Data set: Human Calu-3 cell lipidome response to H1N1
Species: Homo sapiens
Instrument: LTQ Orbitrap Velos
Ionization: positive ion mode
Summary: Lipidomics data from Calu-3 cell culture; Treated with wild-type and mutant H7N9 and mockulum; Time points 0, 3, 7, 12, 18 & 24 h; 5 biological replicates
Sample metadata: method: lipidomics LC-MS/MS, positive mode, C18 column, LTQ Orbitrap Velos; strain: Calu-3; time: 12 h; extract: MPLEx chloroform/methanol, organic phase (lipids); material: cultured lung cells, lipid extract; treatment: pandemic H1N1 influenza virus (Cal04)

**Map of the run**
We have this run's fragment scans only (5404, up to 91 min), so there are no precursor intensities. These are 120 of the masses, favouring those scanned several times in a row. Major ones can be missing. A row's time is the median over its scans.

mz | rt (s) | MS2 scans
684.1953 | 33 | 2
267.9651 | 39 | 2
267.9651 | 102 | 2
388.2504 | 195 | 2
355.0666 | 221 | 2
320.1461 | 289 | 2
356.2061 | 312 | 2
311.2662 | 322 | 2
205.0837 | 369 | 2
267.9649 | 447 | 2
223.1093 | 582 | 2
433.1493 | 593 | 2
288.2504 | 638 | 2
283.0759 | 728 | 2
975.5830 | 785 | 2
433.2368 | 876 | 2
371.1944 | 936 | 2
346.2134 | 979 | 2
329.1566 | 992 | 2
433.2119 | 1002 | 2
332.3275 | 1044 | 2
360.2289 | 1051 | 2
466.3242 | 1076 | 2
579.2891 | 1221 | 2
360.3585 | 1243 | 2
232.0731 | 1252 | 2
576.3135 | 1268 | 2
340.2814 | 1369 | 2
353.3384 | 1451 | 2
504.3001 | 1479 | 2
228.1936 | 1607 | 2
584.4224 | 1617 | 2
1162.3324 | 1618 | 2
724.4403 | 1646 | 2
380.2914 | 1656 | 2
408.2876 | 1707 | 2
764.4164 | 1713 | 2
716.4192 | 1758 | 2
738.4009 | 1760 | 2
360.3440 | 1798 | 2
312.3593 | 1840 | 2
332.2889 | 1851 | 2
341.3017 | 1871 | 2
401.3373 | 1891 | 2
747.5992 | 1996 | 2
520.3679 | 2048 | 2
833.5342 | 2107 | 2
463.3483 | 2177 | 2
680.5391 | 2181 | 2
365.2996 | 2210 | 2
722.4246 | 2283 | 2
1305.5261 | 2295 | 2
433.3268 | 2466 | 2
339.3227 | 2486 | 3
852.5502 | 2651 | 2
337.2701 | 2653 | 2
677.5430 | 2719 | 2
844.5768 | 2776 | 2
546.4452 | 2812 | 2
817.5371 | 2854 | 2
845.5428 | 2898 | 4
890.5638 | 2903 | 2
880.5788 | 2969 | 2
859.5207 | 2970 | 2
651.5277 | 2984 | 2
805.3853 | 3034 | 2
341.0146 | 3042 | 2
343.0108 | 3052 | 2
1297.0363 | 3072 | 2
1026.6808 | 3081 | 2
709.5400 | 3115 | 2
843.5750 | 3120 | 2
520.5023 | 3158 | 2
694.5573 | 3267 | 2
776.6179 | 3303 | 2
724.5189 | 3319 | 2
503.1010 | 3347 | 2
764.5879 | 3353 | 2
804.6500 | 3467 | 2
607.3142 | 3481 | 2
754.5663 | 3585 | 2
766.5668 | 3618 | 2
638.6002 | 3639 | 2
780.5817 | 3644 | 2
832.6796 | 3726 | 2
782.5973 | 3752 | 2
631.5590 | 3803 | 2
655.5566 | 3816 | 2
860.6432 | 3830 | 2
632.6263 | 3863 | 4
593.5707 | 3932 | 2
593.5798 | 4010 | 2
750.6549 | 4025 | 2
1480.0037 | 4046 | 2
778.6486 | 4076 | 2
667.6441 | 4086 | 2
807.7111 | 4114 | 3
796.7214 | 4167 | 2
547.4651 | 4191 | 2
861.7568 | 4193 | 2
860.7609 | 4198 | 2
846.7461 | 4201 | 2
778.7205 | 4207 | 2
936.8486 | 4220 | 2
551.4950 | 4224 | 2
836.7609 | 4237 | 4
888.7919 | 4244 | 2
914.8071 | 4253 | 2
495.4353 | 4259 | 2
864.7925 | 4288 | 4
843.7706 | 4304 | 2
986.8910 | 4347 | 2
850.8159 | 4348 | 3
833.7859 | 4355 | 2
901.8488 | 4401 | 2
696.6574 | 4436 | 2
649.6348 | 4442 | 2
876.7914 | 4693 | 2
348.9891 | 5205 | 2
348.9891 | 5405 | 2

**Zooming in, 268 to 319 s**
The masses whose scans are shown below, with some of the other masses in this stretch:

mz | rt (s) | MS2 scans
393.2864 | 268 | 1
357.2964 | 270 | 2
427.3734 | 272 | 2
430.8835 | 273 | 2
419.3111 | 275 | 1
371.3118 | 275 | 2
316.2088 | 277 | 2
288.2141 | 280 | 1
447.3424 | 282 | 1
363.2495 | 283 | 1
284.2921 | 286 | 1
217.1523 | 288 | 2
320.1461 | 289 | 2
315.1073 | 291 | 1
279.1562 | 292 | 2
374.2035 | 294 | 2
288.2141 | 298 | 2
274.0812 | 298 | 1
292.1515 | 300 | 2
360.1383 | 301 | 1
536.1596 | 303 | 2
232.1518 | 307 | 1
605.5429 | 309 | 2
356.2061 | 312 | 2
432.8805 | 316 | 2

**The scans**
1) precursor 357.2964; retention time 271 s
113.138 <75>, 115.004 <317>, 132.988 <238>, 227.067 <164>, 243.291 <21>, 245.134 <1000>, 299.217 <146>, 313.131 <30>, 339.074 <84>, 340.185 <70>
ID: Best ion formula, uncertain: C21H41O4+. A better scan would help confirm this. Much of the strong signal is not assigned to this ion.

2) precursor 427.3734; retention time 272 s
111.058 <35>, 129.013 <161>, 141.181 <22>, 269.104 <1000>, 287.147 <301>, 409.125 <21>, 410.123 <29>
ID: Composition C26H51O4+; not identified further. A better scan would help confirm this. Much of the strong signal is not assigned to this ion.

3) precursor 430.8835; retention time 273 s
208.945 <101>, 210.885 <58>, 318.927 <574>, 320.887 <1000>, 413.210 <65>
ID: Likely inorganic or metal-containing ion. A better scan would help confirm this.

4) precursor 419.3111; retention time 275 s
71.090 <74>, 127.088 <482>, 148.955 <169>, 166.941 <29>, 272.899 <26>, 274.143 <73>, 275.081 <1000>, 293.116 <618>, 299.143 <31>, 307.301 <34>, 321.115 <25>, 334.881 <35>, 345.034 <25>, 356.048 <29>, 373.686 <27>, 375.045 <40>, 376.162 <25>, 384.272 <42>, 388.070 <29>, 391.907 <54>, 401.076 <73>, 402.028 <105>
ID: Best ion formula, uncertain: C26H43O4+. A better scan would help confirm this. Much of the strong signal is not assigned to this ion.

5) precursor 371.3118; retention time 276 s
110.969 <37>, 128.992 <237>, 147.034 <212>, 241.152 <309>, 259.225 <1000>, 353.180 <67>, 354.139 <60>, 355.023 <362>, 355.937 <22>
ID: Best ion formula, uncertain: C22H43O4+. Much of the strong signal is not assigned to this ion.

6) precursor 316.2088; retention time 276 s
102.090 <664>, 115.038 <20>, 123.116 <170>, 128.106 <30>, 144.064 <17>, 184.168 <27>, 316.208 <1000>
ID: C16H30NO5+; most likely C16H29NO5 as [M+H]+. No structure assigned. Class: Fatty Acyls.
Peaks: 316.208 precursor; 184.168 C11H22NO+ (loss of C5H8O4); 128.106 C7H14NO+ (loss of C9H16O4); 123.116 C9H15+ (loss of C7H15NO5); 102.090 C5H12NO+
Chance of each structure for C16H29NO5 [M+H]+: COC(=O)CCC(=O)OCCN1C(C)(C)CC(O)CC1(C)C 0.11; CC1(C)CC(OC(=O)CCCC(=O)O)CC(C)(C)N1CCO (in silico) 0.03; COC(=O)CCC(=O)OC1CC(C)(C)N(CCO)C(C)(C)C1 (in silico) 0.03; not listed 0.83

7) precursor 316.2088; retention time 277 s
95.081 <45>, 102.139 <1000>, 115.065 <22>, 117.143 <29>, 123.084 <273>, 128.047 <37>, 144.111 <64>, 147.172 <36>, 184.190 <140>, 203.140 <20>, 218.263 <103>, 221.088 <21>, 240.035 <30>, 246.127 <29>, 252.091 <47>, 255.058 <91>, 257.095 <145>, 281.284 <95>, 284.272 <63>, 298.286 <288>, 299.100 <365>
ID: Best ion formula, uncertain: C16H30NO5+. Much of the strong signal is not assigned to this ion.

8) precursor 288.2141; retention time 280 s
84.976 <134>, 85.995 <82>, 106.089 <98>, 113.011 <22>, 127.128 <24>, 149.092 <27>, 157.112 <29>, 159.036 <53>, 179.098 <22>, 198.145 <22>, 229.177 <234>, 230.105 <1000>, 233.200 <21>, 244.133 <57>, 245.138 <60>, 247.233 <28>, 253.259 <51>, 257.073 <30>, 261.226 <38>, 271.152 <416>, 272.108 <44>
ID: Best ion formula, uncertain: C15H30NO4+. Much of the strong signal is not assigned to this ion.

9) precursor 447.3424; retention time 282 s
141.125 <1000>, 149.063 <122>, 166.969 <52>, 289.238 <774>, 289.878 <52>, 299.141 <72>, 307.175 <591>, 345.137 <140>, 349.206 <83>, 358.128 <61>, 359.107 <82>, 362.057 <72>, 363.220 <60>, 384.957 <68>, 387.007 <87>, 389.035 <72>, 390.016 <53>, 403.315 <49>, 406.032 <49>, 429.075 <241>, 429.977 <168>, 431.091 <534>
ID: C28H47O4+; most likely C28H46O4 as [M+H]+. No structure assigned. Much of the strong signal is not assigned to this ion.

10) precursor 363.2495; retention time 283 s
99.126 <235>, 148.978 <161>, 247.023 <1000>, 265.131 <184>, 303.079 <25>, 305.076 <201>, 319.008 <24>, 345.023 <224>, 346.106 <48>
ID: Best ion formula, uncertain: C22H35O4+. Much of the strong signal is not assigned to this ion.

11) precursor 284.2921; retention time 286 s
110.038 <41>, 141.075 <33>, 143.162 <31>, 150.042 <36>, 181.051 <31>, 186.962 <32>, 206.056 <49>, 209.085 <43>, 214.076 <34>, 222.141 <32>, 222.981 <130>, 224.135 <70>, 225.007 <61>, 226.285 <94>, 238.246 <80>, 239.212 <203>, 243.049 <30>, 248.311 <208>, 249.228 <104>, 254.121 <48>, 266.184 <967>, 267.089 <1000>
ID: Best ion formula, uncertain: C18H38NO+. Much of the strong signal is not assigned to this ion.

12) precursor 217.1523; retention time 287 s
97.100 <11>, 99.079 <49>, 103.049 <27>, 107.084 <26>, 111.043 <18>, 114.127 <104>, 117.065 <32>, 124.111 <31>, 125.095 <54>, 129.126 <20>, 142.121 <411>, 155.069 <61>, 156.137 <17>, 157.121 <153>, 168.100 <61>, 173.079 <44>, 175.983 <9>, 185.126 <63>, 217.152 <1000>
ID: Best ion formula, uncertain: C10H21N2O3+.
Peaks: 217.152 precursor; 185.126 C9H17N2O2+ (loss of CH4O); 168.100 C9H14NO2+; 157.121 C9H17O2+ (loss of CH4N2O); 156.137 C9H18NO+ (loss of CH3NO2); 142.121 C8H16NO+ (loss of C2H5NO2); 129.126 C8H17O+ (loss of C2H4N2O2); 125.095 C8H13O+ (loss of C2H8N2O2); 124.111 C8H14N+ (loss of C2H7NO3); 117.065 C4H9N2O2+ (loss of C6H12O); 114.127 C7H16N+ (loss of C3H5NO3); 111.043 C6H7O2+; 107.084 C8H11+; 103.049 C3H7N2O2+ (loss of C7H14O); 99.079 C6H11O+ (loss of C4H10N2O2)

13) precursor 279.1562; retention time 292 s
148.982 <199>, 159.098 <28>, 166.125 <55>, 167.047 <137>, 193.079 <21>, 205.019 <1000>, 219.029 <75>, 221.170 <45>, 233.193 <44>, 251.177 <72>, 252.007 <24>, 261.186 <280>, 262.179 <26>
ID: Composition C16H23O4+; not identified further. A better scan would help confirm this. Much of the strong signal is not assigned to this ion.

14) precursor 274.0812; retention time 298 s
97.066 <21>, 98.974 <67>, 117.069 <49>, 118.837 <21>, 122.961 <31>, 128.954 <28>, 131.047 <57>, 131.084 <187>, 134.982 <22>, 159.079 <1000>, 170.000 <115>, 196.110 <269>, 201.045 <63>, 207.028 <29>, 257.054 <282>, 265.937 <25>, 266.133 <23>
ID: Best ion formula, uncertain: C11H17NO5P+.
Peaks: 257.054 C11H14O5P+ (loss of NH3); 131.084 C10H11+ (loss of CH6NO5P); 131.047 C9H7O+; 117.069 C9H9+ (loss of C2H8NO5P)

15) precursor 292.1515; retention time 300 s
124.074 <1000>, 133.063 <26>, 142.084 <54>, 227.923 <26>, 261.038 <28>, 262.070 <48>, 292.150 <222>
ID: Best ion formula, uncertain: C16H22NO4+.
Peaks: 292.150 precursor; 142.084 C7H12NO2+ (loss of C9H10O2); 124.074 C7H10NO+ (loss of C9H12O3)

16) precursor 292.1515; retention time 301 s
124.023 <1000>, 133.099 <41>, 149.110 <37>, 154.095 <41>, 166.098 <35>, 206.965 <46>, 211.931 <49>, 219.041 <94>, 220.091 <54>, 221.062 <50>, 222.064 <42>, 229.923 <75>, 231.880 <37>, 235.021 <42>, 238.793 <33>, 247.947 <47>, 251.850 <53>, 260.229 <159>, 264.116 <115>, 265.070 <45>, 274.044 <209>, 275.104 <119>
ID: Best ion formula, uncertain: C16H22NO4+. Much of the strong signal is not assigned to this ion.

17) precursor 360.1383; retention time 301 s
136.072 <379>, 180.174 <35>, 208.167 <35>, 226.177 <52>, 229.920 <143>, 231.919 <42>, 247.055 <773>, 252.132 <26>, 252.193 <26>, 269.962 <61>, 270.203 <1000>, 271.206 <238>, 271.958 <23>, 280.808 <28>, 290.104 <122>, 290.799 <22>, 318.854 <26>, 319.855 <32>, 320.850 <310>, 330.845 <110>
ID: Best ion formula, uncertain: C17H23NNaO6+. A better scan would help confirm this. Much of the strong signal is not assigned to this ion.

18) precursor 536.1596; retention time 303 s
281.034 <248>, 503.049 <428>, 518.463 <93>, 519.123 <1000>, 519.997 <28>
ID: Likely siloxane background ion. A better scan would help confirm this.

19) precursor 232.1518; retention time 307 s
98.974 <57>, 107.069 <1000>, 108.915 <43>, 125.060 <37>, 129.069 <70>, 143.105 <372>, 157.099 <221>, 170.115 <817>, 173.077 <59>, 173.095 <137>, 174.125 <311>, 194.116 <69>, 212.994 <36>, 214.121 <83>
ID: Candidate ion formulas, none certain: C11H22NO4+ 0.75. Assuming C11H22NO4+: assigned ions: 170.115 C9H16NO2+, 143.105 C8H15O2+, 129.069 C10H9+, 107.069 C4H11O3+.

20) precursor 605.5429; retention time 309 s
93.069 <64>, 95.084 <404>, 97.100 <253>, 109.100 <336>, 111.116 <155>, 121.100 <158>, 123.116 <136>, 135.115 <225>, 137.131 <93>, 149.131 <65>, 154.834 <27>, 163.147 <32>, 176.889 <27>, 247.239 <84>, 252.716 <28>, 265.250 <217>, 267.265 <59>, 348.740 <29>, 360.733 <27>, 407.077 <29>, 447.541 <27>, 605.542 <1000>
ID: C39H73O4+; most likely C39H74O5 as [M+H-H2O]+. No structure assigned. Class: Glycerolipids.
Peaks: 605.542 precursor; 267.265 C18H35O+; 265.250 C18H33O+; 247.239 C18H31+; 163.147 C12H19+; 149.131 C11H17+; 137.131 C10H17+; 135.115 C10H15+; 123.116 C9H15+; 121.100 C9H13+; 111.116 C8H15+; 109.100 C8H13+; 97.100 C7H13+; 95.084 C7H11+; 93.069 C7H9+

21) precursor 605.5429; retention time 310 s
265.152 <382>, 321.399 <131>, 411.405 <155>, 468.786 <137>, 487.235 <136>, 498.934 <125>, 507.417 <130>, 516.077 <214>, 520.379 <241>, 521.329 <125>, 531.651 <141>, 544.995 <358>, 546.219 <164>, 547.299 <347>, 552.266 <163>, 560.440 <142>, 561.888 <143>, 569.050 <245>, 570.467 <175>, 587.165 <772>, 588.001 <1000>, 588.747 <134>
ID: Composition C39H73O4+; not identified further. A better scan would help confirm this. Much of the strong signal is not assigned to this ion.

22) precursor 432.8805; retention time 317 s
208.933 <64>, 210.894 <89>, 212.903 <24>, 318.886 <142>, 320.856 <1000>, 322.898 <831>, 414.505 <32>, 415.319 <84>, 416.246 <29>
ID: Likely inorganic or metal-containing ion. A better scan would help confirm this.

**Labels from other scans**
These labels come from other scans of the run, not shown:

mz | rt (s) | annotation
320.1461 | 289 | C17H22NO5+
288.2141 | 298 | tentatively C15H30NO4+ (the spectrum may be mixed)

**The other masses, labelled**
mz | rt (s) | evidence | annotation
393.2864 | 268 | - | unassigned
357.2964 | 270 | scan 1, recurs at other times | tentatively C21H41O4+ (the spectrum may be mixed) (perhaps background, or a peak's tail)
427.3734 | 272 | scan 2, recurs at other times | probably C26H51O4+ (the spectrum may be mixed) (perhaps background, or a peak's tail)
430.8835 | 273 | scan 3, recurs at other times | probably an inorganic or metal-containing ion (perhaps background, or a peak's tail)
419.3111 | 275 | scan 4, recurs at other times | tentatively C26H43O4+ (the spectrum may be mixed) (perhaps background, or a peak's tail)
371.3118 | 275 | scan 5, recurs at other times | tentatively C22H43O4+ (the spectrum may be mixed) (perhaps background, or a peak's tail)
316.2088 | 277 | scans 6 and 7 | probably C16H29NO5 [M+H]+
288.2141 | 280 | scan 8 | tentatively C15H30NO4+ (the spectrum may be mixed)
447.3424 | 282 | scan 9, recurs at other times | probably C28H46O4 [M+H]+ (the spectrum may be mixed) (perhaps background, or a peak's tail)
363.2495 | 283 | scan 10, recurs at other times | tentatively C22H35O4+ (the spectrum may be mixed) (perhaps background, or a peak's tail)
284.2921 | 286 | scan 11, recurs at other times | tentatively C18H38NO+ (the spectrum may be mixed) (perhaps background, or a peak's tail)
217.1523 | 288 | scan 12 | tentatively C10H21N2O3+
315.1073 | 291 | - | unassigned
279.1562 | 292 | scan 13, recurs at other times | probably C16H23O4+ (the spectrum may be mixed) (perhaps background, or a peak's tail)
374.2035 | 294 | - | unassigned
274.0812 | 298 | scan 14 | tentatively C11H17NO5P+
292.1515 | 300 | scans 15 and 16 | tentatively C16H22NO4+
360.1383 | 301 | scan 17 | tentatively C17H23NNaO6+ (the spectrum may be mixed)
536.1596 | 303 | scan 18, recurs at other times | probably a siloxane background ion (perhaps background, or a peak's tail)
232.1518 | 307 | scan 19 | unassigned
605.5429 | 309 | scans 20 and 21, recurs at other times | probably C39H74O5 [M+H-H2O]+ (perhaps background, or a peak's tail)
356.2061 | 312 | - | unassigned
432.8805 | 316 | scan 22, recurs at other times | probably an inorganic or metal-containing ion (perhaps background, or a peak's tail)